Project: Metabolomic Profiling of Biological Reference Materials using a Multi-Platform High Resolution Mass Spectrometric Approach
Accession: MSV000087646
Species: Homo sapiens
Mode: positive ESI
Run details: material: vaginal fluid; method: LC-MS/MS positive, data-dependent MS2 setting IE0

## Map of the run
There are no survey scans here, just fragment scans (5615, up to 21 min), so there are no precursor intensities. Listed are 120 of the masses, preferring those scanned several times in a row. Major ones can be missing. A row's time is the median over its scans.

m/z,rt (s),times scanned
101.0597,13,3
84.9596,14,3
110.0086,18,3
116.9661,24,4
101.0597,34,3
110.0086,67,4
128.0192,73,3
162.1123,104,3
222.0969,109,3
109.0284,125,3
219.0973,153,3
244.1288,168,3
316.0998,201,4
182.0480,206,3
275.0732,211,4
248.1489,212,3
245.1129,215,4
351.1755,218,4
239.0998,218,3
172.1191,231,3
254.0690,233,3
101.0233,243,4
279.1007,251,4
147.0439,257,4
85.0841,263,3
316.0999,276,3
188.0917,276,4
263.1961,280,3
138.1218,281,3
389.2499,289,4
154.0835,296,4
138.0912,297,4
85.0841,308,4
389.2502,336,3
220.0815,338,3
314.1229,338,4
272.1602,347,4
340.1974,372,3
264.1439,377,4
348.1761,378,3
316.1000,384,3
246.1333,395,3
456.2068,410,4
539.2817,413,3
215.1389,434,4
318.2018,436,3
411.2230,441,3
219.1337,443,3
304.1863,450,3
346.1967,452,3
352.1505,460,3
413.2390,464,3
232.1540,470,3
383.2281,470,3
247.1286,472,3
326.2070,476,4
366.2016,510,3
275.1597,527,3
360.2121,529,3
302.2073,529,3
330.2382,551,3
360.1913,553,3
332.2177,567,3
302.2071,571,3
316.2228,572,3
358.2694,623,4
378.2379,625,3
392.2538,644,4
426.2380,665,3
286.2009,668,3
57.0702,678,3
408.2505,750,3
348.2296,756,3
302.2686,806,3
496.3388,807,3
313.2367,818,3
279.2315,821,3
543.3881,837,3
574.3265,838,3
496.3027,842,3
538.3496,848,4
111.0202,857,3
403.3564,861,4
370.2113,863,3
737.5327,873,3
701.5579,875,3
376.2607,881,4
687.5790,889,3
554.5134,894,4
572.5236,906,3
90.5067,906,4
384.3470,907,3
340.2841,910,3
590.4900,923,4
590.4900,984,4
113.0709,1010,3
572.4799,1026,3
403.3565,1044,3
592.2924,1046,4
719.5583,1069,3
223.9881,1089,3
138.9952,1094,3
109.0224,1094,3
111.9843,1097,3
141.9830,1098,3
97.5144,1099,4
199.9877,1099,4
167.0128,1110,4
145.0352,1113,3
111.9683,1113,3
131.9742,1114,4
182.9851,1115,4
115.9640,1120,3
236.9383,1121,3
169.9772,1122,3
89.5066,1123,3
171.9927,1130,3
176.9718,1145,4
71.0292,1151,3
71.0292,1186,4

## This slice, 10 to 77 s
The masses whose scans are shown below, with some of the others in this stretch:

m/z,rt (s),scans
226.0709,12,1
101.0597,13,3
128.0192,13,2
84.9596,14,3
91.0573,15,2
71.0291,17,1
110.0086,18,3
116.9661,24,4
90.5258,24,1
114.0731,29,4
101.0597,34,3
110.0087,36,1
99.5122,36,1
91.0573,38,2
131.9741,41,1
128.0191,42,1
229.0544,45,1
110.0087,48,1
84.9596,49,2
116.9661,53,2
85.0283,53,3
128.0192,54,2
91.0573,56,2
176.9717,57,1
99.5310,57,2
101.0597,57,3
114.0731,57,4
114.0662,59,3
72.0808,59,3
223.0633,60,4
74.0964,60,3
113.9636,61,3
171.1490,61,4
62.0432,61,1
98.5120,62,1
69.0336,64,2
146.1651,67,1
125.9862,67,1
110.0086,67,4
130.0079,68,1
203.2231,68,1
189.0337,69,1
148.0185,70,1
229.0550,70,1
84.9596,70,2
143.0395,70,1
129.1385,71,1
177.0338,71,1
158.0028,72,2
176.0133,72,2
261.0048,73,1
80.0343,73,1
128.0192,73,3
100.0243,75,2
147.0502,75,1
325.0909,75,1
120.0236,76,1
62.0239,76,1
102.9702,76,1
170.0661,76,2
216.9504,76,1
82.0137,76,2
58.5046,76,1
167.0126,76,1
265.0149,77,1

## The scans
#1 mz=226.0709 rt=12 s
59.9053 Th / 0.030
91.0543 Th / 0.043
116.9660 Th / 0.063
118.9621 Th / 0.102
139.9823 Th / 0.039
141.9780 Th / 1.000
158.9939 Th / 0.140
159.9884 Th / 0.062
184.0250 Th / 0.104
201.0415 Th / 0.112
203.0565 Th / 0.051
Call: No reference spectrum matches. Tentative formulas, best first: C11H16NS2+ 0.11. Mass differences fit C3H6 to 184.0250.

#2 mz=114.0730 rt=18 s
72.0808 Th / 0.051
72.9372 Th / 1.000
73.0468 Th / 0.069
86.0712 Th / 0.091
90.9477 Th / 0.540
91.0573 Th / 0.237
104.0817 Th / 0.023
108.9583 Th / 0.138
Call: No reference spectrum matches. Formula: undetermined.

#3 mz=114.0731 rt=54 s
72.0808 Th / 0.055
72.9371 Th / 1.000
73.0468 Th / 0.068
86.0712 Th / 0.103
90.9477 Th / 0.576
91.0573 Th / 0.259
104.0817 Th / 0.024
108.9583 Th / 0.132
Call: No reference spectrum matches. Formula: undetermined.

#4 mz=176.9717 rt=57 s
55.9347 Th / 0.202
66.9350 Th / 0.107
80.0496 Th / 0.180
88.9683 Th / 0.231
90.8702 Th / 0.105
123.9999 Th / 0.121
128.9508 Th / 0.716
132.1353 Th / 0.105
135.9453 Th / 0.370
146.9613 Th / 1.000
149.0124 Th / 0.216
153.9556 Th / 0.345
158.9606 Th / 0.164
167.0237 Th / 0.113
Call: Reads as inorganic or metal-containing ion. (p = 0.80)

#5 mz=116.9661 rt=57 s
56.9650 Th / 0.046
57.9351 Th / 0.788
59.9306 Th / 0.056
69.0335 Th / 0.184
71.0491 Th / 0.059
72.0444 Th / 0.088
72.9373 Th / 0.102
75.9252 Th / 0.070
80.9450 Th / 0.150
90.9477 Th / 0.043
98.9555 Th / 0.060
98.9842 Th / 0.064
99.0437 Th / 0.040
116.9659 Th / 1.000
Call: Reads as inorganic or metal-containing ion. (p = 0.80)

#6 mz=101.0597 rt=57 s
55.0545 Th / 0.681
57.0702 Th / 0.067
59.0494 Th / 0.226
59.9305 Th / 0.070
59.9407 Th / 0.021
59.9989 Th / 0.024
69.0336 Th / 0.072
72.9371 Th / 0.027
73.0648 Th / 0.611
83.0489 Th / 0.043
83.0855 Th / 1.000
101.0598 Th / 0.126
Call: Ion C5H9O2+, likely [M+H]+ of C5H8O2; structure open. (p = 0.99).
Candidates for C5H8O2 [M+H]+, with the chance of each: Methyl methacrylate, C=C(C)C(=O)OC: 0.20 | Tiglic acid, CC=C(C)C(=O)O: 0.05 | not listed: 0.75
Peak assignments: 55.0545 C4H7+ (CH2O2 lost) | 57.0702 C4H9+ (CO2 lost) | 59.0494 C3H7O+ (C2H2O lost) | 69.0336 C4H5O+ (CH4O lost) | 73.0648 C4H9O+ (CO lost) | 83.0489 C5H7O+ (H2O lost) | 101.0598 C5H9O2+ (precursor)

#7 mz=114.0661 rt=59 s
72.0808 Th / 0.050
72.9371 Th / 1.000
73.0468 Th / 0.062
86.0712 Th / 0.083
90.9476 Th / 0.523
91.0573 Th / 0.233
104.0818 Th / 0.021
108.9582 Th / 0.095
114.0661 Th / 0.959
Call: Best ion formula, uncertain: C4H8N3O+. The call may need more than this one scan. Much of the strong signal is not assigned to this ion.

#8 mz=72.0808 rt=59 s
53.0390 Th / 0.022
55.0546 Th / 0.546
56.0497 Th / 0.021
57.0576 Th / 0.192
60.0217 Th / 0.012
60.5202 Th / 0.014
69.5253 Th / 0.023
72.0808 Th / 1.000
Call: Ion C4H10N+, likely [M+H]+ of C4H9N; structure open. (p = 0.92).
Candidates, with the chance of each: Pyrrolidine, C1CCNC1 as [M+H]+: 0.12 | 1-amino-2-methylpropan-2-ol, CC(C)(O)CN as [M+H-H2O]+: 0.05 | not listed: 0.83
Peak assignments: 55.0546 C4H7+ (NH3 lost) | 72.0808 C4H10N+ (precursor)

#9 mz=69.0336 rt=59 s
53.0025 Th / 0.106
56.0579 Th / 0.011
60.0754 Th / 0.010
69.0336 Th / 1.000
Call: Composition C4H5O+; not identified further. Another ion of the same compound would help confirm this. (p = 0.92).
Peak assignments: 53.0025 C3HO+ (CH4 lost) | 69.0336 C4H5O+ (precursor)

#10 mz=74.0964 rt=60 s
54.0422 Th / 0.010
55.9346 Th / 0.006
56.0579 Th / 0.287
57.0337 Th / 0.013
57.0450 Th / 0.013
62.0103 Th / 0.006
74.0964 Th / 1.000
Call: Composition C4H12N+; not identified further.

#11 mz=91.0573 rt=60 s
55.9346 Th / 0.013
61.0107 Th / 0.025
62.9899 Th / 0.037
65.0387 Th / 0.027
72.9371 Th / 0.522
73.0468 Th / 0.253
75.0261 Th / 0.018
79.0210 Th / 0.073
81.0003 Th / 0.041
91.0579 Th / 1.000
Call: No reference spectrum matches. Formula: undetermined. Mass differences fit H2O to 73.0468.

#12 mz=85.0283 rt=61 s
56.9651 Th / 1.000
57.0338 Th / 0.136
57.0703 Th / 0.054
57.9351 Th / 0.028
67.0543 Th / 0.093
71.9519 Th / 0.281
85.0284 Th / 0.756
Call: Ion C4H5O2+, likely [M+H]+ of C4H4O2; structure open.

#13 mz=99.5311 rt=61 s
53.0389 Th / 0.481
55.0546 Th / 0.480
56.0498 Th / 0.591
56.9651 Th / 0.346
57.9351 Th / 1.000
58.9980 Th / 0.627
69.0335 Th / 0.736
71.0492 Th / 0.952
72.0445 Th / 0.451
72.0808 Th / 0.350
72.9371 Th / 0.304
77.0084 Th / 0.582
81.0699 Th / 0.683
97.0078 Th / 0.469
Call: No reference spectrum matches. Formula: undetermined.

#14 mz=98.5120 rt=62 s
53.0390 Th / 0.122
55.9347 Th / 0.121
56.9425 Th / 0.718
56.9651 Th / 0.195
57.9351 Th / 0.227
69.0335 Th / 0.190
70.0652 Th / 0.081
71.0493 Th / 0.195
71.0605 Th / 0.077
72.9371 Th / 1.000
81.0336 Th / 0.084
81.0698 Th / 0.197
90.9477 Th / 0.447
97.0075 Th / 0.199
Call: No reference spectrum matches. Formula: undetermined.

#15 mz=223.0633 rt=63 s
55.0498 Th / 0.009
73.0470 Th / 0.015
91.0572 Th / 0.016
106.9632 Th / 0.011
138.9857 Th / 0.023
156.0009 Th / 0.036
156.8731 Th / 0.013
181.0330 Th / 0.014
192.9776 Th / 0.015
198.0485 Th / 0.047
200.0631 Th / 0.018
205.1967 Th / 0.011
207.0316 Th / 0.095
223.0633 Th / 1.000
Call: Reads as siloxane background ion. (p = 0.95)

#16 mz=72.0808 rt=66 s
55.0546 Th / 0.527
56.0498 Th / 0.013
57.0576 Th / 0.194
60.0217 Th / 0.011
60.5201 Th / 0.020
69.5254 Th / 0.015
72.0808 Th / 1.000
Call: Ion C4H10N+, likely [M+H]+ of C4H9N; structure open. (p = 0.92).
Candidates, with the chance of each: Pyrrolidine, C1CCNC1 as [M+H]+: 0.12 | 1-amino-2-methylpropan-2-ol, CC(C)(O)CN as [M+H-H2O]+: 0.05 | not listed: 0.83
Peak assignments: 55.0546 C4H7+ (NH3 lost) | 72.0808 C4H10N+ (precursor)

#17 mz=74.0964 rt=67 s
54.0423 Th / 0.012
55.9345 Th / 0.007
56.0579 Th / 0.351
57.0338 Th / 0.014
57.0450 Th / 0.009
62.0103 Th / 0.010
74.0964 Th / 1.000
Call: Composition C4H12N+; not identified further.

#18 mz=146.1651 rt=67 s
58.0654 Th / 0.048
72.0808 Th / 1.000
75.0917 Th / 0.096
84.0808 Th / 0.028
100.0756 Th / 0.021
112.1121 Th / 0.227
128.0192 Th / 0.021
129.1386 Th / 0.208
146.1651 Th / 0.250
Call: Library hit: spermidine; C7H19N3; [M+H]+; NCCCCNCCCN. Belongs to Organonitrogen compounds.
Peak assignments: 58.0654 C3H8N+ (C4H12N2 lost) | 72.0808 C4H10N+ (piece *CCCCN) | 75.0917 C3H11N2+ (C4H9N lost) | 129.1386 C7H17N2+ (NH3 lost) | 146.1651 C7H20N3+ (precursor)

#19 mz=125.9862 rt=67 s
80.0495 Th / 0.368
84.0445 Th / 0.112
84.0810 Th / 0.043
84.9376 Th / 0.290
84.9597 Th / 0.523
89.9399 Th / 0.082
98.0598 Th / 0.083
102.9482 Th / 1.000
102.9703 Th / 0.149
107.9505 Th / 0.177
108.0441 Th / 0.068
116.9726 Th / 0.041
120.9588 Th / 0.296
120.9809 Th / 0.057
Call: Reads as inorganic or metal-containing ion. (p = 0.80)

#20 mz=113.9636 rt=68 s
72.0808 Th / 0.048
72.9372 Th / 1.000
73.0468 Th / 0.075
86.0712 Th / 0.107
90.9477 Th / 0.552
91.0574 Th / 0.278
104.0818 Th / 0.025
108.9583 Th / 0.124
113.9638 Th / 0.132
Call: Probably not a sample metabolite as such: iron adduct ion, FeC2H4NO+. (p = 0.97)

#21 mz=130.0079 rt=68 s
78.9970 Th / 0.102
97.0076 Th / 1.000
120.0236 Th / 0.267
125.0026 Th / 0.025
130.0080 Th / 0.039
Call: Probably not a sample metabolite as such: aluminium adduct ion, AlC3H5NO3+. (p = 0.52)

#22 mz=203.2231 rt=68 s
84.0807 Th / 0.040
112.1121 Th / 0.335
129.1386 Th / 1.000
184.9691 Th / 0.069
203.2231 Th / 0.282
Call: C10H26N4, seen as [M+H]+. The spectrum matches Spermine, NCCCNCCCCNCCCN (MSI level 2). Class: Organic nitrogen compounds / Organonitrogen compounds.
Peak assignments: 84.0807 C5H10N+ | 129.1386 C7H17N2+ (piece *CCCCNCCCN) | 203.2231 C10H27N4+ (precursor)

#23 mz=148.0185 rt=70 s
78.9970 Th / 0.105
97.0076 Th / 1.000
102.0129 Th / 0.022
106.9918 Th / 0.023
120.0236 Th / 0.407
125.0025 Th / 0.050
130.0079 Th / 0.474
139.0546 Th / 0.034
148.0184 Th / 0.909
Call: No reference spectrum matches. Formula: undetermined. Mass differences fit H2O to 130.0079, CO to 120.0236.

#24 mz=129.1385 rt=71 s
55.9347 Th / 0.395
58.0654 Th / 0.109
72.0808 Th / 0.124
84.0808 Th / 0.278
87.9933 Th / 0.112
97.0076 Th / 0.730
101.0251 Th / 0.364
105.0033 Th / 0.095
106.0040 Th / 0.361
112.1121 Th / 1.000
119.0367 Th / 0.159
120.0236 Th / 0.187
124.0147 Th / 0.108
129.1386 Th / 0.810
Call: Appears at about the same time as scan 18, and together they fit one molecule, C7H19N3, as [M+H]+ there and [M+H-NH3]+ here. The ion is then C7H17N2+.

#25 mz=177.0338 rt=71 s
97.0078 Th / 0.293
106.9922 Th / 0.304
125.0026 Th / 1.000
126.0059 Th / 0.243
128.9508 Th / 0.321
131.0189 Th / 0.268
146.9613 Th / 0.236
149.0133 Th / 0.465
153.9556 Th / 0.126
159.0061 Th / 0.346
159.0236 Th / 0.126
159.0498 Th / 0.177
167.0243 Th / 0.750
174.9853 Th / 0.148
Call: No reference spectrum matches. Formula: undetermined. Mass differences fit H2O to 159.0236.

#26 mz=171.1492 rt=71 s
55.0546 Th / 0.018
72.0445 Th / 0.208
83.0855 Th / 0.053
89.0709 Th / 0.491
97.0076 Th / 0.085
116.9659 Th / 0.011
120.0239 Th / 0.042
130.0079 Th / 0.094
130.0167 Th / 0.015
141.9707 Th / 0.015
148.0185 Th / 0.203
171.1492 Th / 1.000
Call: Ion C9H19N2O+, likely [M+H]+ of C9H18N2O; structure open. (p = 0.77).
Candidates for C9H18N2O [M+H]+, with the chance of each: 3-Cyclohexyl-1,1-dimethylurea, CN(C)C(=O)NC1CCCCC1: 0.42 | not listed: 0.58
Peak assignments: 72.0445 C3H6NO+ (C6H13N lost) | 83.0855 C6H11+ (C3H8N2O lost) | 89.0709 C3H9N2O+ (C6H10 lost) | 171.1492 C9H19N2O+ (precursor)

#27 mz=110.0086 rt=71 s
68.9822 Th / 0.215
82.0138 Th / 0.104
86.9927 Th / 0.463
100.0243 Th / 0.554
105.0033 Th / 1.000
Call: Probably not a sample metabolite as such: magnesium adduct ion, MgC3H4NO2+. (p = 0.97)

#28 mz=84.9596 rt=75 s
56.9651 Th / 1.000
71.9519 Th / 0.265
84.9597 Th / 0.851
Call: Reads as inorganic or metal-containing ion. (p = 0.80)

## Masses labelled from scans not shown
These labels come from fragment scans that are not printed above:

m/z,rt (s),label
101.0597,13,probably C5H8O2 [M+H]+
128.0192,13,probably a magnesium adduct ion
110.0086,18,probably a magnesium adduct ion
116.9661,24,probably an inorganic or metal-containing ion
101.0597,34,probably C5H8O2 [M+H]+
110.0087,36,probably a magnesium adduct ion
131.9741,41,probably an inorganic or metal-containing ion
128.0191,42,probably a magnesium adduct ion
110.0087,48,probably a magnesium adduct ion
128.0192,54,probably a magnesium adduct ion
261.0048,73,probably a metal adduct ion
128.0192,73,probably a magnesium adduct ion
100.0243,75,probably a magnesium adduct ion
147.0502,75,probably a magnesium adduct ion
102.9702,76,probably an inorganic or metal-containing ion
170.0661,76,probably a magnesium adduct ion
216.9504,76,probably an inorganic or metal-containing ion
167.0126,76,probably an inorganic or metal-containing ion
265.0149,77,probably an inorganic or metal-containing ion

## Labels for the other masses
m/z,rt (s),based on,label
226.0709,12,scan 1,unknown
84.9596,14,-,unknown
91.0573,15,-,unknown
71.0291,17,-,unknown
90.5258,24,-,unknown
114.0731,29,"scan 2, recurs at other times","unknown (perhaps background, or a peak's tail)"
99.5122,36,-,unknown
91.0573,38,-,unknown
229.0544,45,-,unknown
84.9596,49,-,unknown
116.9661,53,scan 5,probably an inorganic or metal-containing ion
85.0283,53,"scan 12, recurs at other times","probably C4H4O2 [M+H]+ (perhaps background, or a peak's tail)"
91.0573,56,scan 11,unknown
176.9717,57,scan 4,probably an inorganic or metal-containing ion
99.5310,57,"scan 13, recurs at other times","unknown (perhaps background, or a peak's tail)"
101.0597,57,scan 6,probably C5H8O2 [M+H]+
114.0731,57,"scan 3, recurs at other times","unknown (perhaps background, or a peak's tail)"
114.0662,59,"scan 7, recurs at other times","tentatively C4H8N3O+ (the spectrum may be mixed) (perhaps background, or a peak's tail)"
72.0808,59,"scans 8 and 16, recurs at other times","probably C4H9N [M+H]+ (perhaps background, or a peak's tail)"
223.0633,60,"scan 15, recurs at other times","probably a siloxane background ion (perhaps background, or a peak's tail)"
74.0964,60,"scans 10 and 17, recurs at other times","probably C4H12N+ (perhaps background, or a peak's tail)"
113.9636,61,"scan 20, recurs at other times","probably an iron adduct ion (perhaps background, or a peak's tail)"
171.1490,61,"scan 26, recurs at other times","probably C9H18N2O [M+H]+ (perhaps background, or a peak's tail)"
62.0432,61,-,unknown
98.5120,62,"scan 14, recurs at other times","unknown (perhaps background, or a peak's tail)"
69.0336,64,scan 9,probably C4H5O+
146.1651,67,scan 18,"putatively spermidine, C7H19N3 [M+H]+"
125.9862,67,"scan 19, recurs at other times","probably an inorganic or metal-containing ion (perhaps background, or a peak's tail)"
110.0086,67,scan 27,probably a magnesium adduct ion
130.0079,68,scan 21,probably an aluminium adduct ion
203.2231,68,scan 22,"putatively Spermine, C10H26N4 [M+H]+"
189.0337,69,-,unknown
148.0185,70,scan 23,unknown
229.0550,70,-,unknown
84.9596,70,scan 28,probably an inorganic or metal-containing ion
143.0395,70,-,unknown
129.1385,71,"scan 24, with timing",probably [M+H-NH3]+ of the molecule that gives 146.1651 (putatively spermidine)
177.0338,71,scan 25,unknown
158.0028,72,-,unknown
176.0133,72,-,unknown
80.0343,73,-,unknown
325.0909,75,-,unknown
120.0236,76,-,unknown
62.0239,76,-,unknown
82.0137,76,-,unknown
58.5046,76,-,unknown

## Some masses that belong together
- At 67 s, 2 masses probably come from one molecule, putatively spermidine (C7H19N3): 146.1651 [M+H]+ and 129.1385 [M+H-NH3]+.